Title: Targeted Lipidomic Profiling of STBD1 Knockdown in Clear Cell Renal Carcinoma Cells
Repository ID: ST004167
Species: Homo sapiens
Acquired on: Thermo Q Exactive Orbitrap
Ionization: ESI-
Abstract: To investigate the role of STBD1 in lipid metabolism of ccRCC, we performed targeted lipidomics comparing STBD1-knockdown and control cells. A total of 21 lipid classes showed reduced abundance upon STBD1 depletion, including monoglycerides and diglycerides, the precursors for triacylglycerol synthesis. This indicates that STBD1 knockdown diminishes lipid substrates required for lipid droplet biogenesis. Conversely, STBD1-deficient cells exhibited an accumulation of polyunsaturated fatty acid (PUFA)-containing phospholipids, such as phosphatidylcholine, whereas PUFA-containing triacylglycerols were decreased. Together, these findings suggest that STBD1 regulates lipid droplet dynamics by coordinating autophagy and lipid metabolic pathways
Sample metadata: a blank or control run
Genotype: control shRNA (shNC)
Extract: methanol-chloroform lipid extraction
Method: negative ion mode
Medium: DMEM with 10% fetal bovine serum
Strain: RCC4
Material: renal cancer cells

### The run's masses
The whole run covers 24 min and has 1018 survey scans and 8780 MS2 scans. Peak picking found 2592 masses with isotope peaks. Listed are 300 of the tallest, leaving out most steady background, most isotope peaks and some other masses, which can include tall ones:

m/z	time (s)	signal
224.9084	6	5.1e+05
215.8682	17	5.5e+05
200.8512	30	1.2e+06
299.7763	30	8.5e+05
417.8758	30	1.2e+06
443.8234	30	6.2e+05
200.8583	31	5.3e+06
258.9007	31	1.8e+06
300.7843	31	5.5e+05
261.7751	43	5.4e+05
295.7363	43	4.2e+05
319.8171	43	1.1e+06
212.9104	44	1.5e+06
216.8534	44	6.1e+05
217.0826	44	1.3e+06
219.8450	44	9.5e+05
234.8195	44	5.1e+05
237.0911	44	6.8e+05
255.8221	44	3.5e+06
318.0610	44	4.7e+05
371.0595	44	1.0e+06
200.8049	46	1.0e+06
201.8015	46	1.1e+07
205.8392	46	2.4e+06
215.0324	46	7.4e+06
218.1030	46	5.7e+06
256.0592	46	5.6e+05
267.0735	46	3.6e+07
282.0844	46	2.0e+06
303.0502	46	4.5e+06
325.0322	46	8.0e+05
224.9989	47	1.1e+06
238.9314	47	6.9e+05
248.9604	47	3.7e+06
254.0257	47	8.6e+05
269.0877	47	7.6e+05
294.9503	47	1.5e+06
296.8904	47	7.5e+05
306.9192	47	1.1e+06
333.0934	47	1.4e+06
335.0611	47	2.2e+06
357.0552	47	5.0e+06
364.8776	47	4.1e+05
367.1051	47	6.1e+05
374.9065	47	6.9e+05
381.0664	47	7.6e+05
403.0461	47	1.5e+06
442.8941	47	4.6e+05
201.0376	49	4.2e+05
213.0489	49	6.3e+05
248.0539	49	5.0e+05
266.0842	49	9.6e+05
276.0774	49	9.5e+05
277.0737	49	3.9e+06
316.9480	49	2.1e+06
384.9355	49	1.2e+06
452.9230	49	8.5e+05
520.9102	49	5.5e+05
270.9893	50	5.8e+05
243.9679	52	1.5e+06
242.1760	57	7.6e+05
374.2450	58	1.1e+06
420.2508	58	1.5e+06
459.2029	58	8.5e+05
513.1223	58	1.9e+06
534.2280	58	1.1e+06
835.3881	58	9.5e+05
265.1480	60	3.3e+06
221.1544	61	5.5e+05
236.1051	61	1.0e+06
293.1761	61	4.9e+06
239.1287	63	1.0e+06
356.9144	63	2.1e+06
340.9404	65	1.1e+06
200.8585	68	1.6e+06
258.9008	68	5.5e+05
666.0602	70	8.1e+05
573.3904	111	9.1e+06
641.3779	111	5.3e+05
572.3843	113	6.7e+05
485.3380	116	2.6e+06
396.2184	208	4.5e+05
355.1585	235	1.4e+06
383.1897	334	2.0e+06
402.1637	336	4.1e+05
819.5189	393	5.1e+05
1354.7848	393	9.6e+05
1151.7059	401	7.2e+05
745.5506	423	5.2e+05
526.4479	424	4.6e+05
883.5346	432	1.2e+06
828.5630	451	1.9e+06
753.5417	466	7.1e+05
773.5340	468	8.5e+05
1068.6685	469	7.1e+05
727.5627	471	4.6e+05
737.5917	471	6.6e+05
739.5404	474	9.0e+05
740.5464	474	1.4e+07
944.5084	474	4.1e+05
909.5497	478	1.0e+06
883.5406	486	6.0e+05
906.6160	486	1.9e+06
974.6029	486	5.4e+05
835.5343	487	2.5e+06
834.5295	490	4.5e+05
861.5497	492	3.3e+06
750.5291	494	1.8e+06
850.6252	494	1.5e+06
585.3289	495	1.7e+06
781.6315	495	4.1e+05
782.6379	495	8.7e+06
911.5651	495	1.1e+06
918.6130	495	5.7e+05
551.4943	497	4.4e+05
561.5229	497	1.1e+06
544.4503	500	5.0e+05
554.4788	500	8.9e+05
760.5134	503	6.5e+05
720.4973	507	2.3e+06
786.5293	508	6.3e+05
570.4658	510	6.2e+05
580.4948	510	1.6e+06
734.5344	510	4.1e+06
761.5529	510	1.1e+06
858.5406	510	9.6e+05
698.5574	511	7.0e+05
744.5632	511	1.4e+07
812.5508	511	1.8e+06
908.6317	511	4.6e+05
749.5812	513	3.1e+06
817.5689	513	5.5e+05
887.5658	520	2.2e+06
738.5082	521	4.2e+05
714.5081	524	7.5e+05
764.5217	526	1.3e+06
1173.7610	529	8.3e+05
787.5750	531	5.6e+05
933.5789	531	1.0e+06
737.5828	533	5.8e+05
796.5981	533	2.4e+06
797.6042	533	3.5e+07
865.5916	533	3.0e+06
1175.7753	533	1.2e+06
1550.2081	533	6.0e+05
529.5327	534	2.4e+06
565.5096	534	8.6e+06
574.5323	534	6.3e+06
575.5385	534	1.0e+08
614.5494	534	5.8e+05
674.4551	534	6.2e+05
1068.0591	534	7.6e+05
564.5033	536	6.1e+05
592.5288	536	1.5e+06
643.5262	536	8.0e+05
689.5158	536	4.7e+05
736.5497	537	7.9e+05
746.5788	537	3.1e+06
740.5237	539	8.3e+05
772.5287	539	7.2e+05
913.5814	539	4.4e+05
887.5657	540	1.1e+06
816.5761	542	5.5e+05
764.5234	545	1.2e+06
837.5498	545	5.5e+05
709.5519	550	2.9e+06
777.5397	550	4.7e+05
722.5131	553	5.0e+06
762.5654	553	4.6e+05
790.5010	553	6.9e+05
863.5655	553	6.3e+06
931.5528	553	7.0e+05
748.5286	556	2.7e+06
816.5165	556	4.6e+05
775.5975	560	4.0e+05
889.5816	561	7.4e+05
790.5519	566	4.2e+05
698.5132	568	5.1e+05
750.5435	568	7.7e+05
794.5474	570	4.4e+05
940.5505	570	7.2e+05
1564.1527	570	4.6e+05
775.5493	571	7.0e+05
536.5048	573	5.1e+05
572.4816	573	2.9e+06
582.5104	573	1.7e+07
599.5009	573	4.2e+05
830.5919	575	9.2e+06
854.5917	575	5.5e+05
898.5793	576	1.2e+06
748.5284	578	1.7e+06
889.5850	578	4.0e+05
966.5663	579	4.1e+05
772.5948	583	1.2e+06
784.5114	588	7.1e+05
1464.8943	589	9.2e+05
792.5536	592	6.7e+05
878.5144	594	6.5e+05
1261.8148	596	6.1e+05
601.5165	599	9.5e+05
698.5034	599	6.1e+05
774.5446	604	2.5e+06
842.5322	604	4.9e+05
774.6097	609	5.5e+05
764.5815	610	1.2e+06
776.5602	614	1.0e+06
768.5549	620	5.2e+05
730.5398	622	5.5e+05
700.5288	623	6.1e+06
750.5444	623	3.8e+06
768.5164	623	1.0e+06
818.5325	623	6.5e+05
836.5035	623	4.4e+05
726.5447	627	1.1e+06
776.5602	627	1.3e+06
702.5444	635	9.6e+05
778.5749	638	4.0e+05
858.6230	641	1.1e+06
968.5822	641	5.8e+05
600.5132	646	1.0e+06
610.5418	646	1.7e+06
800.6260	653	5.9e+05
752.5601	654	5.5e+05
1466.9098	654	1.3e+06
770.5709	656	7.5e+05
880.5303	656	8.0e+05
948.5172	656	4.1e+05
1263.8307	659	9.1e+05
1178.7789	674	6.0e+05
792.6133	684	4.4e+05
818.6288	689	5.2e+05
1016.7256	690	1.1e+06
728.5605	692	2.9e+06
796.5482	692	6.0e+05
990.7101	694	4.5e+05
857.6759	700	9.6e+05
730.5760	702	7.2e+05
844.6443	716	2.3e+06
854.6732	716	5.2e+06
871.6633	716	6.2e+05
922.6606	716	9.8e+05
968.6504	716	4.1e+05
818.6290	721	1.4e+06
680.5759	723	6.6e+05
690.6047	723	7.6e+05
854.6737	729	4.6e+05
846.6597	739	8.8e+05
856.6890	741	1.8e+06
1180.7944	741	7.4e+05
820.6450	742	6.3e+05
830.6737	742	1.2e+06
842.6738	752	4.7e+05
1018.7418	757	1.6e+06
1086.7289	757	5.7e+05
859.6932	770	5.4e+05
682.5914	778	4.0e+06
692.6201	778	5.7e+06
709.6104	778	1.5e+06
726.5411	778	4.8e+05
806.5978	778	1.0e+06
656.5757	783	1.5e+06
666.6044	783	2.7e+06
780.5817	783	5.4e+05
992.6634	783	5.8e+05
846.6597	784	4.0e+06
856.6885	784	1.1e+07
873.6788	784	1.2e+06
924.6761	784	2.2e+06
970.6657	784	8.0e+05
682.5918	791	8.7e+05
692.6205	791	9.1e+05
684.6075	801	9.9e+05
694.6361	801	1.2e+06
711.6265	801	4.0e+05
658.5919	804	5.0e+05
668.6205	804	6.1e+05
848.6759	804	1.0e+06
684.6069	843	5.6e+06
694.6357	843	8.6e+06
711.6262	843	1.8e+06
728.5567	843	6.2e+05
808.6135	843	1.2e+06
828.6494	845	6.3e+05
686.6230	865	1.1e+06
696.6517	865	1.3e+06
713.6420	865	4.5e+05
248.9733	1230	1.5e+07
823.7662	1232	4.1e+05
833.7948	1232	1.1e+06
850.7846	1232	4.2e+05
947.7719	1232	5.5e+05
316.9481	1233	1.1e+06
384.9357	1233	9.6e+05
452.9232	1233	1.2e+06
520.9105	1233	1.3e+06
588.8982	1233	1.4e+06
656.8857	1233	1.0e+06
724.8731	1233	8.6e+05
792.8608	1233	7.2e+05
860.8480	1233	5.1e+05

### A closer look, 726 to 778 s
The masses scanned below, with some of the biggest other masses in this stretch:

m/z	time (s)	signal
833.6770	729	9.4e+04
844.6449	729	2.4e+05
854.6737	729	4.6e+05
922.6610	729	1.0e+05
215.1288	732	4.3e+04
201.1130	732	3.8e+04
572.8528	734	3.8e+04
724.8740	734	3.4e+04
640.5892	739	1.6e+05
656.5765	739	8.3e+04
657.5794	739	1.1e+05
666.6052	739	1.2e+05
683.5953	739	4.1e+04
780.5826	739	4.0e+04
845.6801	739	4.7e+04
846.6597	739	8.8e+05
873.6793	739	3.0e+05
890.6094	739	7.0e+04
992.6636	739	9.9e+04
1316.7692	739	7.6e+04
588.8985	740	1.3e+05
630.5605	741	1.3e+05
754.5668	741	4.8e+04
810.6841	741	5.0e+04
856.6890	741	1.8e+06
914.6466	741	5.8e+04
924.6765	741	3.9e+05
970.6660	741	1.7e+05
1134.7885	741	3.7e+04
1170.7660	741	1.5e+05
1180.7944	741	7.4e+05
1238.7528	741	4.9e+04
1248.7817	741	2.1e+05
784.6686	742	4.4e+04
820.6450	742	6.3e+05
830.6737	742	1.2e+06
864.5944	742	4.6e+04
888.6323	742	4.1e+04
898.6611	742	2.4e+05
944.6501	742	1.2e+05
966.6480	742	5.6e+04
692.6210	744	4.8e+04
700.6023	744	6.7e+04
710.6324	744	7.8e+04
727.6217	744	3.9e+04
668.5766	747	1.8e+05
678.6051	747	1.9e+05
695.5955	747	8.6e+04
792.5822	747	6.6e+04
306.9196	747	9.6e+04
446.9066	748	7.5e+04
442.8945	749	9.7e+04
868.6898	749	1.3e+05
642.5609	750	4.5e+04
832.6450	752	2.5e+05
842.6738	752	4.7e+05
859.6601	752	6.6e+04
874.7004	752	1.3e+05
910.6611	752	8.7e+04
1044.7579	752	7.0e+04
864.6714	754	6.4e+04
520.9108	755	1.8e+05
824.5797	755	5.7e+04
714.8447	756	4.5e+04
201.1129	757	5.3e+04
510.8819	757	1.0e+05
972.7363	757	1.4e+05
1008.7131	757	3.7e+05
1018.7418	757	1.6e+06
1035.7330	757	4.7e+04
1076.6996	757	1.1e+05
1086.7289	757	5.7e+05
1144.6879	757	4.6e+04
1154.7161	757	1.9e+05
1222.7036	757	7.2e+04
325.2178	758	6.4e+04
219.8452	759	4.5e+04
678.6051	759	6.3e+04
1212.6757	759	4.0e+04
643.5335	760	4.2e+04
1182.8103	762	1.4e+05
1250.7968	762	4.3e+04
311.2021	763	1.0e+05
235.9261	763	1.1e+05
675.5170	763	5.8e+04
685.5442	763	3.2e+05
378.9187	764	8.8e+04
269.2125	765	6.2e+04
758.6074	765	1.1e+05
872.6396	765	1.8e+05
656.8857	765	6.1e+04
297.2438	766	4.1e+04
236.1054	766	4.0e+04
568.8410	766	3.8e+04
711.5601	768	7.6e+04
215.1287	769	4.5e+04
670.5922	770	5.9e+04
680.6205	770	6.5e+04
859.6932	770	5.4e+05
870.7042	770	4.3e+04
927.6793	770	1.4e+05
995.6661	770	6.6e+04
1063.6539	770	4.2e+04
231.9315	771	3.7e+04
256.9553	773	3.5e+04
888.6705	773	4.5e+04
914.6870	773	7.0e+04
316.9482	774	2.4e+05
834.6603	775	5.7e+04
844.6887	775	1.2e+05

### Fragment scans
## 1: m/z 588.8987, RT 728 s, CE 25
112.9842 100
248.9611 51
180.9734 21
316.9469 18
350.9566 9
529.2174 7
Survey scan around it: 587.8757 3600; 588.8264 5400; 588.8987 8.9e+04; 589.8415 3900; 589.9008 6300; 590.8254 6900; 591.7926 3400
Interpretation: Likely inorganic or metal-containing ion.

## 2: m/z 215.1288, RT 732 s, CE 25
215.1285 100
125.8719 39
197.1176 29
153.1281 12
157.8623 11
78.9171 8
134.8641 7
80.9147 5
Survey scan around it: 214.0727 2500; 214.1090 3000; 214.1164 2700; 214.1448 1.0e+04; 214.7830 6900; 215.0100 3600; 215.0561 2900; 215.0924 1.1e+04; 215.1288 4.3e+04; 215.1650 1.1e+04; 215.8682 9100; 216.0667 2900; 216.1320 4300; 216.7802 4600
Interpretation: C11H19O4-; most likely C11H20O4 as [M-H]-. No structure assigned.

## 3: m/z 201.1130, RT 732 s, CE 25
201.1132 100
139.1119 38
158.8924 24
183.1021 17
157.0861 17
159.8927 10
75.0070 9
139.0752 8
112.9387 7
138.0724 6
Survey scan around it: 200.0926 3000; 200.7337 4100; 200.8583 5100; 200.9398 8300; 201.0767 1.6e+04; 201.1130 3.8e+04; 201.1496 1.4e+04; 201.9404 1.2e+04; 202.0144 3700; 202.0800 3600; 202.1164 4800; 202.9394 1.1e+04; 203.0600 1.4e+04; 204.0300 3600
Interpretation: Ion formula C10H17O4-; adduct and structure open.
Assigned peaks: m/z 139.1119 C9H15O- loss of CH2O3 | m/z 157.0861 C8H13O3- loss of C2H4O | m/z 183.1021 C10H15O3- loss of H2O | m/z 201.1132 precursor

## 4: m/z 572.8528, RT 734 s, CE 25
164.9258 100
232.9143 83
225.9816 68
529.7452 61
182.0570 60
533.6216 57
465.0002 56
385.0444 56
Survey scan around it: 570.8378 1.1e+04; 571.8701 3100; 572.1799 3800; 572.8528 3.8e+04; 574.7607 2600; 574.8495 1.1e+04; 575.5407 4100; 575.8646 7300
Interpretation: Likely inorganic or metal-containing ion.

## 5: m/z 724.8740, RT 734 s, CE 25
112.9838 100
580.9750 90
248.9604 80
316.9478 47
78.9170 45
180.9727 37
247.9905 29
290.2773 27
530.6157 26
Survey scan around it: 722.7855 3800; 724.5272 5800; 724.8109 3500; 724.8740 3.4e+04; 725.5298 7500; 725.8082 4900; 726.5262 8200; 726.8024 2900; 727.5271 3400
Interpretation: Reads as salt cluster ion (C11H7O18F6Na8-).

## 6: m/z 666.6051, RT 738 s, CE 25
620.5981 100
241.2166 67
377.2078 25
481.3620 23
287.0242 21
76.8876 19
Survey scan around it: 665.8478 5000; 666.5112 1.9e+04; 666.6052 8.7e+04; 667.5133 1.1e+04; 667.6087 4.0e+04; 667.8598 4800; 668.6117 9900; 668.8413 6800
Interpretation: Ion formula C41H80NO5-; adduct and structure open. Likely class: Sphingolipids.
Assigned peaks: m/z 241.2166 C15H29O2- | m/z 620.5981 C40H78NO3- loss of CH2O2

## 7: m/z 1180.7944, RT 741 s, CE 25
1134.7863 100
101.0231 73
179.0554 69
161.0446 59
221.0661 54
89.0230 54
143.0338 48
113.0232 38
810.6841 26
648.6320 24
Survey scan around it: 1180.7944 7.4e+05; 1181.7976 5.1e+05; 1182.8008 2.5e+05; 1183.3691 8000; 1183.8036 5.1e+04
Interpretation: Ion formula C61H114NO20-; adduct and structure open. Likely class: Sphingolipids.
Assigned peaks: m/z 161.0446 C6H9O5- | m/z 179.0554 C6H11O6- | m/z 221.0661 C8H13O7- | m/z 810.6841 C48H92NO8- | m/z 1134.7863 C60H112NO18- loss of CH2O2

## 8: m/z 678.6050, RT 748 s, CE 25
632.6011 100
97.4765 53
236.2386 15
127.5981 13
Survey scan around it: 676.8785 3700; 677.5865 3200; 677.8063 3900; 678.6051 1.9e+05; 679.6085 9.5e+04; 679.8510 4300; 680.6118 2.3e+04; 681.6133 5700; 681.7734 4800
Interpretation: Ion formula C42H80NO5-; adduct and structure open. A better scan would help confirm this.

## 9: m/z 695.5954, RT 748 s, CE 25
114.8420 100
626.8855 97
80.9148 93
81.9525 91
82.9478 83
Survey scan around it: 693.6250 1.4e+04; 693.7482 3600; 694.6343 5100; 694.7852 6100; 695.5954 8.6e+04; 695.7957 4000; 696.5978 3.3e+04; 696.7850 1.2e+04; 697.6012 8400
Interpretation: Comes out with scan 8, and together they fit one molecule, C41H79NO3, as [M+HCOO]- there and [M+NO3]- here. Without that clue: Likely inorganic or metal-containing ion.

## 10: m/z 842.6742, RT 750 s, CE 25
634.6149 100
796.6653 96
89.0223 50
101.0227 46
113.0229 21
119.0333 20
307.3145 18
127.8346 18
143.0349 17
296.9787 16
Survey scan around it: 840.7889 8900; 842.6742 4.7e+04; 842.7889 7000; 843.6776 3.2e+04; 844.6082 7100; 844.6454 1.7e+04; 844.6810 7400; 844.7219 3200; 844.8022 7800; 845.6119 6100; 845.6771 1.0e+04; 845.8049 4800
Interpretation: Ion formula C48H92NO10-; adduct and structure open.

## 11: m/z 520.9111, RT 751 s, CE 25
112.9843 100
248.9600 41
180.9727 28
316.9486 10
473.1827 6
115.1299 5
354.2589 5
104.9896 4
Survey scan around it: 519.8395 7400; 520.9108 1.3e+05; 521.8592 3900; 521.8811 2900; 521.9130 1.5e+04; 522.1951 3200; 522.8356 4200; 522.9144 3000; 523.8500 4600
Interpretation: Likely inorganic or metal-containing ion.

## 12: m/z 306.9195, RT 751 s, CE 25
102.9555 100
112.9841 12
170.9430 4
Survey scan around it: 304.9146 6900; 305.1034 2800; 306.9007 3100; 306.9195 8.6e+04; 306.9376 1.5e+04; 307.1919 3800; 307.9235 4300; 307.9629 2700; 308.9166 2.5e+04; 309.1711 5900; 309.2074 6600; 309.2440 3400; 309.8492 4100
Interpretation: Reads as salt cluster ion (C4H4O8ClNa4-).

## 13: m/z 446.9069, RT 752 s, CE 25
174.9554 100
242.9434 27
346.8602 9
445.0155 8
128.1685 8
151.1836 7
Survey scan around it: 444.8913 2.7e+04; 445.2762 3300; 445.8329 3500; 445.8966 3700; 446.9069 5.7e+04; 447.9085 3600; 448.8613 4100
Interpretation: Likely inorganic or metal-containing ion.

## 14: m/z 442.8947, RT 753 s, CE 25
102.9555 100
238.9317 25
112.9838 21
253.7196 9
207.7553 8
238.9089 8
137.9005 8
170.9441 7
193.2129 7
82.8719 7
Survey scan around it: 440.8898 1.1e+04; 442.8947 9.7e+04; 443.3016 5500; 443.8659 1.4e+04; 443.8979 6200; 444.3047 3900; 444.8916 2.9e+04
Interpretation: Likely inorganic or metal-containing ion.

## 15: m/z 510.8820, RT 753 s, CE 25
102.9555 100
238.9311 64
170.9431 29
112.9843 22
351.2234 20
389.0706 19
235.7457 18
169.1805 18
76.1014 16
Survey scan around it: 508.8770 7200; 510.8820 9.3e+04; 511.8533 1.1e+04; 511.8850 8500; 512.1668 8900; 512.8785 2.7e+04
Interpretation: Likely inorganic or metal-containing ion.

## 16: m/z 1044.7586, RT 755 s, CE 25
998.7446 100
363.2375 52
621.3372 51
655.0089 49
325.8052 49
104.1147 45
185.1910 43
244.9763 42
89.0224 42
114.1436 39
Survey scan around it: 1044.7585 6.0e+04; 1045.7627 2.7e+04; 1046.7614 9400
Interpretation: Ion formula C57H106NO15-; adduct and structure open. A better scan would help confirm this.

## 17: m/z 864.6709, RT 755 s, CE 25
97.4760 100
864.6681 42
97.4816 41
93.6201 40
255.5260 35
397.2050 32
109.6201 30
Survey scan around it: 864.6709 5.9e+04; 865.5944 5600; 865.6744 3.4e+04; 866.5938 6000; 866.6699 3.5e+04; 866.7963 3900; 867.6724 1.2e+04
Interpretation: Tentative composition C47H95NO10P-. Another ion of the same compound would help confirm this. Much of the strong signal is not assigned to this ion.

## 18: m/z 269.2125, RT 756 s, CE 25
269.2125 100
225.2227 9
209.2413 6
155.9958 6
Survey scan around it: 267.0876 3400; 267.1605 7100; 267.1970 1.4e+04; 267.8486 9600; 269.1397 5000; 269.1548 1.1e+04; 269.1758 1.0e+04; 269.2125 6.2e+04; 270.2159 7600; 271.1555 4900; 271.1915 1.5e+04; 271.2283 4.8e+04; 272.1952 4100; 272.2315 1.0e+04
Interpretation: Tentative composition C16H29O3-.

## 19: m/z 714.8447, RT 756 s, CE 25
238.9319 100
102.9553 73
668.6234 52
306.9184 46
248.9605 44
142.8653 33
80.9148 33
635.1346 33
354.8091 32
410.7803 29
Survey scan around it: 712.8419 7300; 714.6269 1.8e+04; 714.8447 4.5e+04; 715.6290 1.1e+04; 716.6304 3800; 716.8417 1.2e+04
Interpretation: Reads as salt cluster ion (C10H10O20ClNa10-).

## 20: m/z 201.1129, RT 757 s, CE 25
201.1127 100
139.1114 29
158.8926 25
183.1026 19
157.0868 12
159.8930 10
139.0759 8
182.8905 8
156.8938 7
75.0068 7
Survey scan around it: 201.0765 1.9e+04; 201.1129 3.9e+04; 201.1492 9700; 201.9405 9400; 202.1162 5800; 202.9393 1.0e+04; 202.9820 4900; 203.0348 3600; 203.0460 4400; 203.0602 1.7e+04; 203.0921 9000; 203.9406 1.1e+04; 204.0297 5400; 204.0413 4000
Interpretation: Tentative composition C10H17O4-. This spectrum alone may not be enough to confirm it.

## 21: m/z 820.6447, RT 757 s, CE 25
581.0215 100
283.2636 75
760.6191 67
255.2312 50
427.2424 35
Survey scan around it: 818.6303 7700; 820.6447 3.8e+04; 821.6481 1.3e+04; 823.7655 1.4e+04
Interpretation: Tentative composition C45H91NO9P-.

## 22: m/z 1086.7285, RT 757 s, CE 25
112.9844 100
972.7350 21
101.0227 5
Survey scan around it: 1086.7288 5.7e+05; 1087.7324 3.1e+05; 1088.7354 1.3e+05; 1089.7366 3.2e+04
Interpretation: Ion formula C56H105NNaO17-; adduct and structure open. Another ion of the same compound would help confirm this.

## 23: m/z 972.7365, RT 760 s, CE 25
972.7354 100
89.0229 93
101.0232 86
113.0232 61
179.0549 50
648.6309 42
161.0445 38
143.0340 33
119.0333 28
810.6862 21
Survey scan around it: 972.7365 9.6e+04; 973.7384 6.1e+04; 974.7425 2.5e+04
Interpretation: Elutes with scan 22, whose fragments include this mass, so it may be a piece broken off in the ion source. Without that clue: Ion formula C54H102NO13-; adduct and structure open. Another ion of the same compound would help confirm this.

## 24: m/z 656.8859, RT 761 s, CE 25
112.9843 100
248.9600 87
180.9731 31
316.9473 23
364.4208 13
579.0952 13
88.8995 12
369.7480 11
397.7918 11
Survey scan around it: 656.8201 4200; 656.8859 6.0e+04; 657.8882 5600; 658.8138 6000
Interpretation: Likely inorganic or metal-containing ion.

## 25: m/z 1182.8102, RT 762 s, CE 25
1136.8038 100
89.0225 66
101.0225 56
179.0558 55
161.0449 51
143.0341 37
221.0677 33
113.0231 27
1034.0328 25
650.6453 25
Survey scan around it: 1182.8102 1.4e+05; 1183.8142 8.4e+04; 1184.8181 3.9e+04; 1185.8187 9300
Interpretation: Ion formula C61H116NO20-; adduct and structure open.

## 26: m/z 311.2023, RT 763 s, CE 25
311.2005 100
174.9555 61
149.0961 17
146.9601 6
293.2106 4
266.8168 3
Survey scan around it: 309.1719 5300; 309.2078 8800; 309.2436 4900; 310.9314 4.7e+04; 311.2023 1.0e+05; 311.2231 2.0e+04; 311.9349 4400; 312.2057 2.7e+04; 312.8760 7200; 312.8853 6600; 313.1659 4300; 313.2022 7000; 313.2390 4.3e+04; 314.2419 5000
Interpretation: Tentative composition C21H27O2-.

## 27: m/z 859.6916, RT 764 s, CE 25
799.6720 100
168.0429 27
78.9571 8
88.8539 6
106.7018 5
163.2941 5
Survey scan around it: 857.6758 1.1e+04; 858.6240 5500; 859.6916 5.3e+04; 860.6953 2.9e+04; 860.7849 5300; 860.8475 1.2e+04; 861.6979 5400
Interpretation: Ion formula C48H96N2O8P-; adduct and structure open.

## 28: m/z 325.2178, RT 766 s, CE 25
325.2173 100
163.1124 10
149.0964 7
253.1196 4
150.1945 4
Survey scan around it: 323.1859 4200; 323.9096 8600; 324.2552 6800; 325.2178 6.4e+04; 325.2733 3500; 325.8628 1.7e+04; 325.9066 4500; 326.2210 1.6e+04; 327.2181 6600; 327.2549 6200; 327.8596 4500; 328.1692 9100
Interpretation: Tentative composition C22H29O2-.
Assigned peaks: m/z 149.0964 C10H13O- | m/z 163.1124 C11H15O- | m/z 325.2173 precursor

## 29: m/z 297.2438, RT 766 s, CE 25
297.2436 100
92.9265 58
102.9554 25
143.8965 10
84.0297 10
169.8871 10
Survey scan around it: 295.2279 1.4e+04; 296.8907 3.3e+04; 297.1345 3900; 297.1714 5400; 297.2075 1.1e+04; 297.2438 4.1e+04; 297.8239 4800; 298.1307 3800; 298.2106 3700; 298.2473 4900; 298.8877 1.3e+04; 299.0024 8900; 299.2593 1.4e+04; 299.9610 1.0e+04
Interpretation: Tentative composition C18H33O3-. The spectrum may be mixed.

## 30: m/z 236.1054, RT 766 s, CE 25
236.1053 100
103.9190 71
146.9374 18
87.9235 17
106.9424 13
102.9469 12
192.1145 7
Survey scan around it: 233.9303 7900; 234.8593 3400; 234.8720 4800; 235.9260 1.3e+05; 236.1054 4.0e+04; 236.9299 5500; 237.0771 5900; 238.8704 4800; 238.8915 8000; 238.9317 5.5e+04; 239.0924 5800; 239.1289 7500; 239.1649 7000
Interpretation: Likely inorganic or metal-containing ion. The spectrum may be mixed.

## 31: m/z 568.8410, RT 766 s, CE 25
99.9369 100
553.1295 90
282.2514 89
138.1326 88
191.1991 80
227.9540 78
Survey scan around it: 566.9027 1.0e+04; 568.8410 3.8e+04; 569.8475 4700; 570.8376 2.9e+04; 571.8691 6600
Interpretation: Likely inorganic or metal-containing ion. A better scan would help confirm this.

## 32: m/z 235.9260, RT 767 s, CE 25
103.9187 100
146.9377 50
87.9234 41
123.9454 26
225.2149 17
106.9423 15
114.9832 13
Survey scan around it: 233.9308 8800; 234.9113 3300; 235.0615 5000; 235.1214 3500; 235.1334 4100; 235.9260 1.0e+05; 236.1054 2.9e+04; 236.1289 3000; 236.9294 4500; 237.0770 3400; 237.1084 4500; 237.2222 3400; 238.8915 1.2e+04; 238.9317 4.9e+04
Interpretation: Likely inorganic or metal-containing ion.

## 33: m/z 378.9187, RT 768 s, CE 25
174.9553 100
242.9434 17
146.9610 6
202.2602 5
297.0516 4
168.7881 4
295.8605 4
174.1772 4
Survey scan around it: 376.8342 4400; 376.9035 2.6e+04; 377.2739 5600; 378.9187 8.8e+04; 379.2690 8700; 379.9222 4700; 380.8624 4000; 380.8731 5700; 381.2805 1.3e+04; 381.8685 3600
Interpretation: Likely inorganic or metal-containing ion.

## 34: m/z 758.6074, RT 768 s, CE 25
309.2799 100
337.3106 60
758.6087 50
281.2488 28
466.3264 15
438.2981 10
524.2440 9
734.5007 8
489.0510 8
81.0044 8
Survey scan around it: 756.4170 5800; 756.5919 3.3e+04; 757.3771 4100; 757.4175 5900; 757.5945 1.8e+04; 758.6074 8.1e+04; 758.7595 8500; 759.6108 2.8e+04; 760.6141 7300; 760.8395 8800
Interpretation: Likely the lipid PE O-38:1 (C43H86NO7P, [M-H]-).
Assigned peaks: m/z 281.2488 C18H33O2- | m/z 309.2799 C20H37O2- | m/z 337.3106 C22H41O2- | m/z 438.2981 C21H45NO6P- | m/z 758.6087 precursor

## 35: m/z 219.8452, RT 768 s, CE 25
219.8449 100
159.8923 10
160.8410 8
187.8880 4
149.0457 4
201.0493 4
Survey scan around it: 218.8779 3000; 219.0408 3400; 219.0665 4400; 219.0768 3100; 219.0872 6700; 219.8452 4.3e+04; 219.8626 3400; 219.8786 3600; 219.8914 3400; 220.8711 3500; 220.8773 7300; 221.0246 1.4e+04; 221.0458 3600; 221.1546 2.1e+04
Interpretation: Likely inorganic or metal-containing ion.

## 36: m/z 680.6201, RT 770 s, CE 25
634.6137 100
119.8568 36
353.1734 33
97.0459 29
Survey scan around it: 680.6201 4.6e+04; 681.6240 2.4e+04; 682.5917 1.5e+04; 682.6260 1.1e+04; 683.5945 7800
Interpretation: Tentative composition C42H82NO5-. Likely class: Sphingolipids.
Assigned peaks: m/z 634.6137 C41H80NO3- loss of CH2O2

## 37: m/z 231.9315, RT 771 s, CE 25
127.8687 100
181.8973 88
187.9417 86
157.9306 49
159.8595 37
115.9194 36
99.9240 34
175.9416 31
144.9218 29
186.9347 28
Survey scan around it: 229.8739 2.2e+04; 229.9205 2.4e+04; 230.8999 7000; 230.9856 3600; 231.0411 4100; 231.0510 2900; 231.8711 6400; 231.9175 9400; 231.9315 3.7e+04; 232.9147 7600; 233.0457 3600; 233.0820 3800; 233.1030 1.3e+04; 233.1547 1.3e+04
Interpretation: Likely inorganic or metal-containing ion.

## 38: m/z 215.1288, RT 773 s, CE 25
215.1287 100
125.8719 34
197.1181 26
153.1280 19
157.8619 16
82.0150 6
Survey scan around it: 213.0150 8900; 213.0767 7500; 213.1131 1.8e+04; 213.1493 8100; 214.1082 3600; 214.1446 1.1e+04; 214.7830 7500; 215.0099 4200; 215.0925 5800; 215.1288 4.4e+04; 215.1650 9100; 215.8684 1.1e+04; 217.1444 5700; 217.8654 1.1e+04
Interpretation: C11H19O4-; most likely C11H20O4 as [M-H]-. No structure assigned.

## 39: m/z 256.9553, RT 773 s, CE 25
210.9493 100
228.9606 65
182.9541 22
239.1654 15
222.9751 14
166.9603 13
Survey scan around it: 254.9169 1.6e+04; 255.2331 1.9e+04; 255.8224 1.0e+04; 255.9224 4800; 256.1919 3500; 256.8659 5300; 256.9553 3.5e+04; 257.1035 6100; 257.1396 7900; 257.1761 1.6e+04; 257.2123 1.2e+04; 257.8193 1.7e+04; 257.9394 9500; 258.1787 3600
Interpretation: Likely inorganic or metal-containing ion. The spectrum may be mixed.

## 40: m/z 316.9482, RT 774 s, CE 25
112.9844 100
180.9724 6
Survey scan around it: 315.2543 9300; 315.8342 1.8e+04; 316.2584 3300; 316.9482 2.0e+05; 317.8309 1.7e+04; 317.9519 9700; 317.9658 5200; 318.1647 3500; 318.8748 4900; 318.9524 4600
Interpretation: Likely inorganic or metal-containing ion. A better scan would help confirm this.

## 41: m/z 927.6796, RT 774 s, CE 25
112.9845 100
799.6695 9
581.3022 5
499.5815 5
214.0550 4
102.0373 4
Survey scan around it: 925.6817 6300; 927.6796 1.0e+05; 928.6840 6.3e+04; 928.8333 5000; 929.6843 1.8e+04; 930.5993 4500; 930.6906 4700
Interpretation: Tentative composition C49H97N2NaO10P-. Another ion of the same compound would help confirm this.

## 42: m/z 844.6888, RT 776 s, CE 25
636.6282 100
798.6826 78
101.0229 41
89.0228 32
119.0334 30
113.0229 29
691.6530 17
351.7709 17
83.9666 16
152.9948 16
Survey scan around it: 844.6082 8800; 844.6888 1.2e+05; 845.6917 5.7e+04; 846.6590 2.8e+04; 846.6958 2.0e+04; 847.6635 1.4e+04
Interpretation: Tentative composition C48H94NO10-. A better scan would help confirm this. Much of the strong signal is not assigned to this ion.

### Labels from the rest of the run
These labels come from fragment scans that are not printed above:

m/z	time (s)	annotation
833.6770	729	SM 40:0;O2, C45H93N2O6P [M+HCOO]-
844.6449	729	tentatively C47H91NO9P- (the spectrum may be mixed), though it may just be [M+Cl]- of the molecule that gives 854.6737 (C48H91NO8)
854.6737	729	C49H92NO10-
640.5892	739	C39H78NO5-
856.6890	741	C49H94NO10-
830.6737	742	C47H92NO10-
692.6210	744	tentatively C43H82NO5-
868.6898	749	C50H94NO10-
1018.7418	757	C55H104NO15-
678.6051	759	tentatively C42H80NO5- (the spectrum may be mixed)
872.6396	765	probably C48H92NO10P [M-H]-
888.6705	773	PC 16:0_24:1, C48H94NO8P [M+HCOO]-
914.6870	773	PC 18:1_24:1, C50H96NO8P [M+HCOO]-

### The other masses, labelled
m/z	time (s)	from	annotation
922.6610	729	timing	probably [M+HCOO+HCOONa]- of the molecule that gives 854.6737 (C48H91NO8)
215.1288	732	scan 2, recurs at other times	probably C11H20O4 [M-H]- (perhaps background, or a peak's tail)
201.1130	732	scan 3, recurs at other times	C10H17O4- (perhaps background, or a peak's tail)
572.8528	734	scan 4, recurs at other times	probably an inorganic or metal-containing ion (perhaps background, or a peak's tail)
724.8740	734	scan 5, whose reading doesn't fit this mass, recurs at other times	unknown (perhaps background, or a peak's tail)
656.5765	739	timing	probably [M+Cl]- of the molecule that gives 666.6052 (C40H79NO3)
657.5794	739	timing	probably [M+NO3]- of the molecule that gives 640.5892 (C38H77NO3)
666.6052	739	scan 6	C41H80NO5-, which with 656.5765 and 683.5953 fits [M+HCOO]- of C40H79NO3
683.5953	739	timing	probably [M+NO3]- of the molecule that gives 666.6052 (C40H79NO3)
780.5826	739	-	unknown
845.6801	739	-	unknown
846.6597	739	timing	probably [M+Cl]- of the molecule that gives 856.6890 (C48H93NO8)
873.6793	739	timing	probably [M+NO3]- of the molecule that gives 856.6890 (C48H93NO8)
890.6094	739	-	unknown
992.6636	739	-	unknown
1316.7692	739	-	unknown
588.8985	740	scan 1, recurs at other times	probably an inorganic or metal-containing ion (perhaps background, or a peak's tail)
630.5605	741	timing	probably [M+Cl]- of the molecule that gives 640.5892 (C38H77NO3)
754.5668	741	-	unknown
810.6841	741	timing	probably an in-source fragment of the molecule that gives 1180.7944 (C60H113NO18)
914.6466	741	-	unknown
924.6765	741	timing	probably [M+HCOO+HCOONa]- of the molecule that gives 856.6890 (C48H93NO8)
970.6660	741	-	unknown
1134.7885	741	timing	probably [M-H]- of the molecule that gives 1180.7944 (C60H113NO18)
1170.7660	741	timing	probably [M+Cl]- of the molecule that gives 1180.7944 (C60H113NO18)
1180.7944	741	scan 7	C61H114NO20-, which with 1134.7885, 1170.7660, 1248.7817 and 810.6841 fits [M+HCOO]- of C60H113NO18
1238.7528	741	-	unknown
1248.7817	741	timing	probably [M+HCOO+HCOONa]- of the molecule that gives 1180.7944 (C60H113NO18)
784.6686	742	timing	probably [M-H]- of the molecule that gives 830.6737 (C46H91NO8)
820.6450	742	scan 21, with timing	tentatively C45H91NO9P-, though it may just be [M+Cl]- of the molecule that gives 830.6737 (C46H91NO8)
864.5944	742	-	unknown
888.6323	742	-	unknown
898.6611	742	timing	probably [M+HCOO+HCOONa]- of the molecule that gives 830.6737 (C46H91NO8)
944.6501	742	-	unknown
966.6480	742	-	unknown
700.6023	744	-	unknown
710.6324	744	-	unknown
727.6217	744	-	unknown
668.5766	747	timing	probably [M+Cl]- of the molecule that gives 678.6051 (C41H79NO3)
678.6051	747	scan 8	probably C42H80NO5-, which with 668.5766 and 695.5955 fits [M+HCOO]- of C41H79NO3
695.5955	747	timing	probably [M+NO3]- of the molecule that gives 678.6051 (C41H79NO3)
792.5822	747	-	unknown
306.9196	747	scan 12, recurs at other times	probably a salt cluster ion (perhaps background, or a peak's tail)
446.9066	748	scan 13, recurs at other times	probably an inorganic or metal-containing ion (perhaps background, or a peak's tail)
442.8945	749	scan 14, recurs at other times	probably an inorganic or metal-containing ion (perhaps background, or a peak's tail)
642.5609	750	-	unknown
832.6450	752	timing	probably [M+Cl]- of the molecule that gives 842.6738 (C47H91NO8)
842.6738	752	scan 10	probably C48H92NO10-, which with 832.6450 and 910.6611 fits [M+HCOO]- of C47H91NO8
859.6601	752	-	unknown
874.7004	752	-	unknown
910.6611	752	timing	probably [M+HCOO+HCOONa]- of the molecule that gives 842.6738 (C47H91NO8)
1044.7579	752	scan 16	probably C57H106NO15-
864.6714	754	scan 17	tentatively C47H95NO10P- (the spectrum may be mixed)
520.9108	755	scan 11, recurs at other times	probably an inorganic or metal-containing ion (perhaps background, or a peak's tail)
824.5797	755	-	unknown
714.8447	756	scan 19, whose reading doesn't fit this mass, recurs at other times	unknown (perhaps background, or a peak's tail)
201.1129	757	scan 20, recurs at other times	tentatively C10H17O4- (perhaps background, or a peak's tail)
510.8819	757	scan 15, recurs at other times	probably an inorganic or metal-containing ion (perhaps background, or a peak's tail)
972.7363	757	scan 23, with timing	C54H102NO13-, probably an in-source fragment of the molecule that gives 1086.7289 (C56H105NNaO17-)
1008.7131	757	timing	probably [M+Cl]- of the molecule that gives 1018.7418 (C54H103NO13)
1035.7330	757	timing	probably [M+NO3]- of the molecule that gives 1018.7418 (C54H103NO13)
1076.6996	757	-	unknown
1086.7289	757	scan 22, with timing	probably [M+HCOO+HCOONa]- of the molecule that gives 1018.7418 (C54H103NO13)
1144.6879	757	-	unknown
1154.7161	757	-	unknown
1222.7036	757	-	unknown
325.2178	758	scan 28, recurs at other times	tentatively C22H29O2- (perhaps background, or a peak's tail)
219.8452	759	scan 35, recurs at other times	probably an inorganic or metal-containing ion (perhaps background, or a peak's tail)
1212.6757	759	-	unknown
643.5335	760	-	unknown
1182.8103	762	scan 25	probably C61H116NO20-
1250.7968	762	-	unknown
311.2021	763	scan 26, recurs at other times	tentatively C21H27O2- (perhaps background, or a peak's tail)
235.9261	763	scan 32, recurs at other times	probably an inorganic or metal-containing ion (perhaps background, or a peak's tail)
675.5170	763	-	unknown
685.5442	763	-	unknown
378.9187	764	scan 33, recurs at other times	probably an inorganic or metal-containing ion (perhaps background, or a peak's tail)
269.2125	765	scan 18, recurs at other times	tentatively C16H29O3- (perhaps background, or a peak's tail)
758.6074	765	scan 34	likely PE O-38:1, C43H86NO7P [M-H]-
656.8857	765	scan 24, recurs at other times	probably an inorganic or metal-containing ion (perhaps background, or a peak's tail)
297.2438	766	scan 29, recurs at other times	tentatively C18H33O3- (the spectrum may be mixed) (perhaps background, or a peak's tail)
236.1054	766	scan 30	probably an inorganic or metal-containing ion
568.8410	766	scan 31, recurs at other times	probably an inorganic or metal-containing ion (perhaps background, or a peak's tail)
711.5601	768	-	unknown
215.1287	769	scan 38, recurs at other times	probably C11H20O4 [M-H]- (perhaps background, or a peak's tail)
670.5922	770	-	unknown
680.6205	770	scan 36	tentatively C42H82NO5-
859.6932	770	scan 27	probably C48H96N2O8P-
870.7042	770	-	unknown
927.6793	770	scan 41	tentatively C49H97N2NaO10P-
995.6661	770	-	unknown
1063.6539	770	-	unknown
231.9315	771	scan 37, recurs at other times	probably an inorganic or metal-containing ion (perhaps background, or a peak's tail)
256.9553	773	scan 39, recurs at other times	probably an inorganic or metal-containing ion (perhaps background, or a peak's tail)
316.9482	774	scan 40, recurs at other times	probably an inorganic or metal-containing ion (perhaps background, or a peak's tail)
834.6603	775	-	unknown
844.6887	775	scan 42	tentatively C48H94NO10- (the spectrum may be mixed)

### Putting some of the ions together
- At 729 s, 2 masses probably come from one molecule, C48H91NO8: 854.6737 [M+HCOO]- and 922.6610 [M+HCOO+HCOONa]-.
- At 739 s, 3 masses probably come from one molecule, C40H79NO3: 666.6052 [M+HCOO]-, 656.5765 [M+Cl]- and 683.5953 [M+NO3]-.
- At 739 s, 3 masses probably come from one molecule, C38H77NO3: 640.5892 [M+HCOO]-, 630.5605 [M+Cl]- and 657.5794 [M+NO3]-.
- At 741 s, 5 masses probably come from one molecule, C60H113NO18: 1180.7944 [M+HCOO]-, 1134.7885 [M-H]-, 1170.7660 [M+Cl]-, 1248.7817 [M+HCOO+HCOONa]- and 810.6841 fragment.
- At 741 s, 4 masses probably come from one molecule, C48H93NO8: 856.6890 [M+HCOO]-, 846.6597 [M+Cl]-, 873.6793 [M+NO3]- and 924.6765 [M+HCOO+HCOONa]-.
- At 742 s, 3 masses probably come from one molecule, C46H91NO8: 830.6737 [M+HCOO]-, 784.6686 [M-H]- and 898.6611 [M+HCOO+HCOONa]-.
- At 747 s, 3 masses probably come from one molecule, C41H79NO3: 678.6051 [M+HCOO]-, 668.5766 [M+Cl]- and 695.5955 [M+NO3]-.
- At 752 s, 3 masses probably come from one molecule, C47H91NO8: 842.6738 [M+HCOO]-, 832.6450 [M+Cl]- and 910.6611 [M+HCOO+HCOONa]-.
- At 757 s, 4 masses probably come from one molecule, C54H103NO13: 1018.7418 [M+HCOO]-, 1008.7131 [M+Cl]-, 1035.7330 [M+NO3]- and 1086.7289 [M+HCOO+HCOONa]-.